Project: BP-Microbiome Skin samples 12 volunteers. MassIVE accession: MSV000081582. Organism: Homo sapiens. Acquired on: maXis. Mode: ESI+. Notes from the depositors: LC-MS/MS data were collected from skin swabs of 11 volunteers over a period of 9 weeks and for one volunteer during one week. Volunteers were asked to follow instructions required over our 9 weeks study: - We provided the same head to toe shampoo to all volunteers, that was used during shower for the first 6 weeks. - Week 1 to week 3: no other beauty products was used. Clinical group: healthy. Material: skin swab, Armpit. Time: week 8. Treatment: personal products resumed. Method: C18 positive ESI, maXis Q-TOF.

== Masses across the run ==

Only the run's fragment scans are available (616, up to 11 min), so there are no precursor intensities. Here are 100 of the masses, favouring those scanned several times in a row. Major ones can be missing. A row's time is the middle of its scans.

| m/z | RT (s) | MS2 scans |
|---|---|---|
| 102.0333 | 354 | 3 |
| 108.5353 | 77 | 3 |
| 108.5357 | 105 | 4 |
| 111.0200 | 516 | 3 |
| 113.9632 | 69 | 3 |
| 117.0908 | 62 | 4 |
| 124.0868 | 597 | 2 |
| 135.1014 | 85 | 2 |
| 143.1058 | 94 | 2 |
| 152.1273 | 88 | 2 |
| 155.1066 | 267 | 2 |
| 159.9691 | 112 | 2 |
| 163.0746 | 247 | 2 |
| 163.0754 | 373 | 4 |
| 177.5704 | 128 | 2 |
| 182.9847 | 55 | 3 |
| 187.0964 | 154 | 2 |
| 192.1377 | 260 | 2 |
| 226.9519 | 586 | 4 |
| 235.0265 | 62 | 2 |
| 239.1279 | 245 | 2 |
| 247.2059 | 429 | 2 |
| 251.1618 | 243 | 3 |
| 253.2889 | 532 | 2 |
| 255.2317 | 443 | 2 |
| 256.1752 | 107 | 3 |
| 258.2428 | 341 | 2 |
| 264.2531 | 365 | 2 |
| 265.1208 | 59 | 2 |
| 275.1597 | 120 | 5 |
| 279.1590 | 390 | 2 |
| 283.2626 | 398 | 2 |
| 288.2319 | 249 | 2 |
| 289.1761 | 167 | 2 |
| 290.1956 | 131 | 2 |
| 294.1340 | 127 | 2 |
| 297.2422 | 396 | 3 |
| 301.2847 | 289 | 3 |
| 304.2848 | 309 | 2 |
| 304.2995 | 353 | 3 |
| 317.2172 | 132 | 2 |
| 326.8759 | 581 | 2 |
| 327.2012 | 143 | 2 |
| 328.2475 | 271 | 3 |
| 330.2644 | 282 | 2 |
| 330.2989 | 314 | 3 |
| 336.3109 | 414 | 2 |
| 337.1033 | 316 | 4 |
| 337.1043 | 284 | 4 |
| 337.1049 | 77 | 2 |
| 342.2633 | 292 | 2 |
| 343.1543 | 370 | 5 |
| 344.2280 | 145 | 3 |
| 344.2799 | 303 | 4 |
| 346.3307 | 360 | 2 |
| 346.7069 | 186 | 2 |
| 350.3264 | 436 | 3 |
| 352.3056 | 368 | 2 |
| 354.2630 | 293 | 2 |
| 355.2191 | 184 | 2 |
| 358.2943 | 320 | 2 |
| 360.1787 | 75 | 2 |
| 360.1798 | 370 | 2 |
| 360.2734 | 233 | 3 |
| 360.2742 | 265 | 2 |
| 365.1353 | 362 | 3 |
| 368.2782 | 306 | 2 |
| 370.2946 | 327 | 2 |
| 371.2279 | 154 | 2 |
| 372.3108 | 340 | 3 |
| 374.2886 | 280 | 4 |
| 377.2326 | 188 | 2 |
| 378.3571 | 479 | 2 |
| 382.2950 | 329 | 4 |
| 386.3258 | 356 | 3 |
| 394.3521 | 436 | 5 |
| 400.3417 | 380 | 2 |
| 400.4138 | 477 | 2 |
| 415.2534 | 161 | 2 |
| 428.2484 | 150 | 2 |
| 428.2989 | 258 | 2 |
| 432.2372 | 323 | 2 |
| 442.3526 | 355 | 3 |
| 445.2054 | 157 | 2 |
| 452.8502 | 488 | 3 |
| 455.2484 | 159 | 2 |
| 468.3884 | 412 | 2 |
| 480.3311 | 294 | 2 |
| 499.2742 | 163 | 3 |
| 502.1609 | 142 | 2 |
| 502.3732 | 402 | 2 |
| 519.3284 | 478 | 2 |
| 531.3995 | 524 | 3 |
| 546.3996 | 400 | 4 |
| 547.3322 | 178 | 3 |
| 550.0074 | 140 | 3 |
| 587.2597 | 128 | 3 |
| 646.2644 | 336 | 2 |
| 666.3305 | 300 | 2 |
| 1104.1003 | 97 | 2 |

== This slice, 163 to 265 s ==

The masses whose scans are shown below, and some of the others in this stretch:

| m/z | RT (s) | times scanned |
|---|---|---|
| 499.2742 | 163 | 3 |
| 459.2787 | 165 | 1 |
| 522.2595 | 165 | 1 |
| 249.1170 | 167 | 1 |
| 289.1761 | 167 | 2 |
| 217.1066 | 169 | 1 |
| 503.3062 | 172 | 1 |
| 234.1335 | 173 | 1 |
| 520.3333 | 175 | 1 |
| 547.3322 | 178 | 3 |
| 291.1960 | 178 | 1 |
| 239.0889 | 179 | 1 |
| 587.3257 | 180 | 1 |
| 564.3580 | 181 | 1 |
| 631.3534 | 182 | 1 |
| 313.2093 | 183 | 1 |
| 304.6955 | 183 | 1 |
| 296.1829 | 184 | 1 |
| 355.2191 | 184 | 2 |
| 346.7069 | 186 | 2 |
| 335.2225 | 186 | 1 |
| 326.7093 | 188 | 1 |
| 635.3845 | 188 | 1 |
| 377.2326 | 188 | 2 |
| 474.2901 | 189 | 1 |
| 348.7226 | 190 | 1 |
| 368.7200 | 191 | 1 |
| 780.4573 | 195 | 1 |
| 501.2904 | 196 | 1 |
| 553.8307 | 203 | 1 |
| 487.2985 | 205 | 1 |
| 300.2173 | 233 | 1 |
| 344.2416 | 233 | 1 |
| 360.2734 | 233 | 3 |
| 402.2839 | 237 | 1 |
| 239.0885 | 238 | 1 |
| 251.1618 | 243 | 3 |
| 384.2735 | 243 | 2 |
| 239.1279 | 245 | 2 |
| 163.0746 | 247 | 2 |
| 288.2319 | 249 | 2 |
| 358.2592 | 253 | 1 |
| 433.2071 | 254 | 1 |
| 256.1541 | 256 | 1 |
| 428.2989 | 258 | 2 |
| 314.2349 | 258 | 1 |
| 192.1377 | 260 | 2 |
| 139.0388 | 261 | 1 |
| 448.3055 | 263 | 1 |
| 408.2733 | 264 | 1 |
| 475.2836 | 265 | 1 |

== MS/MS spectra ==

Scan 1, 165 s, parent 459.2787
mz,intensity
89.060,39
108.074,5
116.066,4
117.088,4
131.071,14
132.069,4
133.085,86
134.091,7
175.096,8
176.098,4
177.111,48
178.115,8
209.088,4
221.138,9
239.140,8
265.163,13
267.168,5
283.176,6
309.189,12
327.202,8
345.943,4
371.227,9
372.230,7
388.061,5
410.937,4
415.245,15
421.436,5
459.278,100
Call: Peaks explained: 177.111 C8H17O4+, 133.085 C6H13O3+, 89.060 C4H9O2+. Formula C20H42O11, ion [M+H]+. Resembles decaethylene glycol (OCCOCCOCCOCCOCCOCCOCCOCCOCCOCCO) but not peak for peak; possibly an isomer. Class: Organic oxygen compounds > Organooxygen compounds.

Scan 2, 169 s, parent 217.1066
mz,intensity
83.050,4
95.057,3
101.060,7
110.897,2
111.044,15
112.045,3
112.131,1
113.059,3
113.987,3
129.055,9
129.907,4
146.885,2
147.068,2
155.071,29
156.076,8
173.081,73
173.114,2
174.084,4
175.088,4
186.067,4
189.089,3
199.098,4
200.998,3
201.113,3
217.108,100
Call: Assigned product ions: 173.081 C8H13O4+, 155.071 C8H11O3+. [M+H]+ of C10H16O5; best candidate, uncertain: Lactone G (AA-DEG), O=C1CCCCC(=O)OCCOCCO1. Estimated probability 0.60.
Possible structures for C10H16O5 [M+H]+ (probability):
- Lactone G (AA-DEG), O=C1CCCCC(=O)OCCOCCO1 (0.60)
- something else (0.40)

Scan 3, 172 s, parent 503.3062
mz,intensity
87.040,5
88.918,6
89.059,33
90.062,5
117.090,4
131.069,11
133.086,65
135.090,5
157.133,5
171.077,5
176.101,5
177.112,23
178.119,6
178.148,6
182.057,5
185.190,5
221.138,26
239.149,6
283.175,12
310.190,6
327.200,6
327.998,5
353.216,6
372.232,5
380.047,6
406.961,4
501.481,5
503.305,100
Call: Fragment formulas: 221.138 C10H21O5+, 133.086 C6H13O3+, 89.059 C4H9O2+. Composition C22H47O12+; not identified further. Estimated probability 1.00. Class: Organooxygen compounds.

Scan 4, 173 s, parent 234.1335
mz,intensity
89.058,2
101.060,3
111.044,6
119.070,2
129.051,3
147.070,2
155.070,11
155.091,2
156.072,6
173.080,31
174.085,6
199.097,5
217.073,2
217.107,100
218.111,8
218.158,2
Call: Elutes with scan 2, and together they fit one molecule, C10H16O5, as [M+H]+ there and [M+NH4]+ here. So this ion is probably C10H20NO5+.

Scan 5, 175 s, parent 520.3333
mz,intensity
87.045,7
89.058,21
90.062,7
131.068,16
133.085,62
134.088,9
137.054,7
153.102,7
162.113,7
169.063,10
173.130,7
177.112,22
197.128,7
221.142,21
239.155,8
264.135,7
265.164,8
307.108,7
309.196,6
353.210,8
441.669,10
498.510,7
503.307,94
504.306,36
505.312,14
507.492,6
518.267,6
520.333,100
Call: Composition C22H50NO12+; not identified further. Estimated probability 1.00. Class: Organooxygen compounds.

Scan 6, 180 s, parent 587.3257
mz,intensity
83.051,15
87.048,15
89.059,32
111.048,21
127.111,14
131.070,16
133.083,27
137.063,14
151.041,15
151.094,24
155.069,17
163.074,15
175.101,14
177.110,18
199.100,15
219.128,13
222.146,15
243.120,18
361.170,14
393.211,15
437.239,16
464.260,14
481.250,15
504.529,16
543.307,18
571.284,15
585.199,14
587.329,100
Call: Ion formula probably C26H51O14+. A better scan would help confirm this. Some main peaks are unassigned, so the spectrum may be mixed.

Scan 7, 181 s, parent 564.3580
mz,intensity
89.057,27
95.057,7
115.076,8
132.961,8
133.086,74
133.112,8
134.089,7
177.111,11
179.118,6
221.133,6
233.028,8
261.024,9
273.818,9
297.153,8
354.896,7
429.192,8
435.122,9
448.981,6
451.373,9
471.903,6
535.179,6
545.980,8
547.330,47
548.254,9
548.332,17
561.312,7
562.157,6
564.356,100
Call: Precursor loses NH3 to 547.330. Ion formula probably C24H54NO13+. Estimated probability 0.81.

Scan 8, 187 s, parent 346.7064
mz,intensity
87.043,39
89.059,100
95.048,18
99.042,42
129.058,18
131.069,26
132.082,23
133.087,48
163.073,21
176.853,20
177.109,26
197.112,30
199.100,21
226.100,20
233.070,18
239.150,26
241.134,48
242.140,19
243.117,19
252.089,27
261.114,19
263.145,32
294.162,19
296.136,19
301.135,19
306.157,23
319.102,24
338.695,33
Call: Low-mass fragments fit 89.059 C4H9O2+, 87.043 C4H7O2+. Possible markers: 89.059 (polyethylene glycol unit).

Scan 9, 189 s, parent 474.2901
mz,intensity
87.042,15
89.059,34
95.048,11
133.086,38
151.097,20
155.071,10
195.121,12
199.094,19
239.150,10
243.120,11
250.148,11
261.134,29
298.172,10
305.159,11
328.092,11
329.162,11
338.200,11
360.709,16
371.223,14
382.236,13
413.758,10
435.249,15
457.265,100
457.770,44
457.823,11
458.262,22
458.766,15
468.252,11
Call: Precursor loses NH3 to 457.265. Low-mass fragments fit 89.059 C4H9O2+. Possible markers: 89.059 (polyethylene glycol unit).

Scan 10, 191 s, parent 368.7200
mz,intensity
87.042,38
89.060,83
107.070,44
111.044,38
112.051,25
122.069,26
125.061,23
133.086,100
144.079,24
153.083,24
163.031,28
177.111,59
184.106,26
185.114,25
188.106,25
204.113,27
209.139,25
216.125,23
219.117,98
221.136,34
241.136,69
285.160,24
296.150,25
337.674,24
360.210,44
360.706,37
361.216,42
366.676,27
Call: Low-mass fragments fit 107.070 C4H11O3+, 89.060 C4H9O2+. Possible markers: 89.060 (polyethylene glycol unit).

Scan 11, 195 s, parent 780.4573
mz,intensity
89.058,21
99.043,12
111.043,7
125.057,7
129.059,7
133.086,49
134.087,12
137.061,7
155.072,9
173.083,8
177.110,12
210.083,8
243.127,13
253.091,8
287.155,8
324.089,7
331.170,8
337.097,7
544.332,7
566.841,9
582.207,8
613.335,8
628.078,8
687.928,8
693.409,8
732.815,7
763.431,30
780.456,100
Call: Precursor loses NH3 to 763.431.

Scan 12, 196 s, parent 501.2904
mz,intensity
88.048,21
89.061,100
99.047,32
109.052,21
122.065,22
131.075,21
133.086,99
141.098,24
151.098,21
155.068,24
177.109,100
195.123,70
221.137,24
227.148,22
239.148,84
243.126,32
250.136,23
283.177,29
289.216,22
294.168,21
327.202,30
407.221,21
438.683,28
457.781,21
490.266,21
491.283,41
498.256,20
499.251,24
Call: Unassigned.

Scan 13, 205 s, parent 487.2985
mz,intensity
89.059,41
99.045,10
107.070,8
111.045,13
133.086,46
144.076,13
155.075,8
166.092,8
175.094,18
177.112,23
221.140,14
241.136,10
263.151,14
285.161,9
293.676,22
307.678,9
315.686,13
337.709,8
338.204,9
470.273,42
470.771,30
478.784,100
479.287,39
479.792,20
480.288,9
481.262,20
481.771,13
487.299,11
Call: Precursor loses NH3 to 470.273. Low-mass fragments fit 111.045 C6H7O2+, 107.070 C4H11O3+, 99.045 C5H7O2+, 89.059 C4H9O2+. Possible markers: 89.059 (polyethylene glycol unit).

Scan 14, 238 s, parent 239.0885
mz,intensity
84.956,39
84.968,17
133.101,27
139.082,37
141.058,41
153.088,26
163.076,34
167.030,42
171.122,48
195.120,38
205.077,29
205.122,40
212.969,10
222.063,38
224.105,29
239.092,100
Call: Precursor loses NH3 to 222.063, C3H2O3 to 153.088.

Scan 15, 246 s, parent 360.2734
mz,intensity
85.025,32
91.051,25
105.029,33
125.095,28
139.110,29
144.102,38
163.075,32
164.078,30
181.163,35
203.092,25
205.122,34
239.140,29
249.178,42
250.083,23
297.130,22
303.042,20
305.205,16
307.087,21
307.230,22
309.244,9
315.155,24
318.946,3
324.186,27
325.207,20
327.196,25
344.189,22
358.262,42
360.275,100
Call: Ion formula probably C19H38NO5+. This spectrum alone may not be enough to confirm it. Some main peaks are unassigned, so the spectrum may be mixed.

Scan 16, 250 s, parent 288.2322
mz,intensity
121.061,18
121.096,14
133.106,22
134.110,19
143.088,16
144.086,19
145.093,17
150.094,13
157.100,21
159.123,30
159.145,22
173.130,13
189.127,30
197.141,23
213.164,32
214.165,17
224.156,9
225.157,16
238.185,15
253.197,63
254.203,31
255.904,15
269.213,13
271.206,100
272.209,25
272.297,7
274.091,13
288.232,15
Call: Precursor loses NH3 to 271.206. Ion formula probably C19H30NO+. Estimated probability 0.85.
Possible structures (probability):
- Amafolone, CC12CCC3C(CCC4CC(N)C(O)CC43C)C1CCC2=O as [M+H-H2O]+ (0.19)
- CC12CCC(O)CC1=CCC1C2CCC2(C)C(N)C(O)CC12 as [M+H-H2O]+ (0.04)
- CC12C=CC(N)CC1CCC1C2=CCC2(C)C(O)CCC12 as [M+H]+ (0.04)
- something else (0.73)

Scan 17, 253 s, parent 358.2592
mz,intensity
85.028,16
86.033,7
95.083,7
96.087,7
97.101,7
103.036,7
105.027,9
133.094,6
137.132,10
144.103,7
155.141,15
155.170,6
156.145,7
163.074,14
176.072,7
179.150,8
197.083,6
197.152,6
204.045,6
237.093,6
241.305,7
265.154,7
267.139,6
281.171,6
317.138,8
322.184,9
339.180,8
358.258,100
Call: [M+H]+ of CAR 12:1;O, C19H35NO5 (rule-based lipid annotation).

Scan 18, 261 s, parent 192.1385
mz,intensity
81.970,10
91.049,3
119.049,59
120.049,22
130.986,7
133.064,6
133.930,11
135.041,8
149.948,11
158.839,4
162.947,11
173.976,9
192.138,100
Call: Precursor loses C3H9N to 133.064. Composition C12H18NO+; not identified further.

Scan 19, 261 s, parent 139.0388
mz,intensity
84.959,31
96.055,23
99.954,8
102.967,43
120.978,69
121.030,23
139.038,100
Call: Ion formula probably C7H7O3+. Some main peaks are unassigned, so the spectrum may be mixed.

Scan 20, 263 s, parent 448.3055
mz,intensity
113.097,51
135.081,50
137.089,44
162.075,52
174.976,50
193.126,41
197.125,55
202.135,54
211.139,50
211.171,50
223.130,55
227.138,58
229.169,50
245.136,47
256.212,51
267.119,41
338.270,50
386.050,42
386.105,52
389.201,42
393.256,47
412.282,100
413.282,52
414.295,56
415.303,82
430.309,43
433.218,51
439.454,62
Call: Precursor loses 2 H2O to 412.282. [M+H-H2O]+ of C26H43NO6; a weak lead is glycocholic acid, CC(CCC(=O)NCC(=O)O)C1CCC2C3C(O)CC4CC(O)CCC4(C)C3CC(O)C12C or something close to it. Some main peaks are unassigned, so the spectrum may be mixed.

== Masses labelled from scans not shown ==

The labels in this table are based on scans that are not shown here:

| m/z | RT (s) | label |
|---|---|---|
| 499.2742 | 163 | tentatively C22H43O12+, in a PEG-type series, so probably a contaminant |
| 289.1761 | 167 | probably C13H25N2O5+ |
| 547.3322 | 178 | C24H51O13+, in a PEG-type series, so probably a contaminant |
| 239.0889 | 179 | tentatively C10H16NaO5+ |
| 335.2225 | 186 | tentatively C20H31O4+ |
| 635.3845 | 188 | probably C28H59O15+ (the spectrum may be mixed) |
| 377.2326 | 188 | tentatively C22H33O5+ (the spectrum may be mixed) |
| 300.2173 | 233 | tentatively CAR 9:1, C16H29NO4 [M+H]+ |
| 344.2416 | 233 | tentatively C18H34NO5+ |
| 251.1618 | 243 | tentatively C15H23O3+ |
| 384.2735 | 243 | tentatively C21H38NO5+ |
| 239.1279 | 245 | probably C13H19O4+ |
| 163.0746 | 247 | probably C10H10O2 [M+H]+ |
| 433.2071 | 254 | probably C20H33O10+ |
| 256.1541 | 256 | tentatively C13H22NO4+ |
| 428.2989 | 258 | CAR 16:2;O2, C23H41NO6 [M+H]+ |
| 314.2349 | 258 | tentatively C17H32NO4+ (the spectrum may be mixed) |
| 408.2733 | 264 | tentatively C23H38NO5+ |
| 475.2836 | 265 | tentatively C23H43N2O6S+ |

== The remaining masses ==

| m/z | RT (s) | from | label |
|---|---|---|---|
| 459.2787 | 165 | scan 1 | tentatively decaethylene glycol or an isomer, C20H42O11 [M+H]+, usually a lab contaminant |
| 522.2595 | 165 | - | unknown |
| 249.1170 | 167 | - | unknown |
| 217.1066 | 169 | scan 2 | tentatively Lactone G (AA-DEG), C10H16O5 [M+H]+, usually a lab contaminant |
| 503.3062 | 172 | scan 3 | C22H47O12+, in a PEG-type series, so probably a contaminant |
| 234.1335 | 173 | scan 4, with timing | probably [M+NH4]+ of the molecule that gives 217.1066 (tentatively Lactone G (AA-DEG)), usually a lab contaminant |
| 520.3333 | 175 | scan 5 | C22H50NO12+ |
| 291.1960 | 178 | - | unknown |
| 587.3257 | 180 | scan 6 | tentatively C26H51O14+ (the spectrum may be mixed), in a PEG-type series, so probably a contaminant |
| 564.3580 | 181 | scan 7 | tentatively C24H54NO13+ |
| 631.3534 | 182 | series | probably a PEG-type polymer or detergent, one of a series 44.026 Da apart in neutral mass |
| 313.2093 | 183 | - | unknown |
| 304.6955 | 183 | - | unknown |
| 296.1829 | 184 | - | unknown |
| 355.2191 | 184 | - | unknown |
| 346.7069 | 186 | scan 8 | unknown |
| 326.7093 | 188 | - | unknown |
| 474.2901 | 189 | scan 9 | unknown |
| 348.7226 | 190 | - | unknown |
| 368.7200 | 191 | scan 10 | unknown |
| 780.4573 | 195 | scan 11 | unknown |
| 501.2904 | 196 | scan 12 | unknown |
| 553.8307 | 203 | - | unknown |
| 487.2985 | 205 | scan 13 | unknown |
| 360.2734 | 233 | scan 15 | tentatively C19H38NO5+ (the spectrum may be mixed) |
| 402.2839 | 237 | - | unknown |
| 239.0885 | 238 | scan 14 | unknown |
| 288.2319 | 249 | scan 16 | tentatively C19H30NO+ |
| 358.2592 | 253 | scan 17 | CAR 12:1;O, C19H35NO5 [M+H]+ |
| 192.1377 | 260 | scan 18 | probably C12H18NO+ |
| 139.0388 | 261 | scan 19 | tentatively C7H7O3+ (the spectrum may be mixed) |
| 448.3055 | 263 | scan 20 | tentatively glycocholic acid or an isomer, C26H43NO6 [M+H-H2O]+ (the spectrum may be mixed) |

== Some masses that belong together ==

- At 169 s, 2 masses probably come from one molecule, tentatively Lactone G (AA-DEG) (C10H16O5), usually a lab contaminant: 217.1066 [M+H]+ and 234.1335 [M+NH4]+.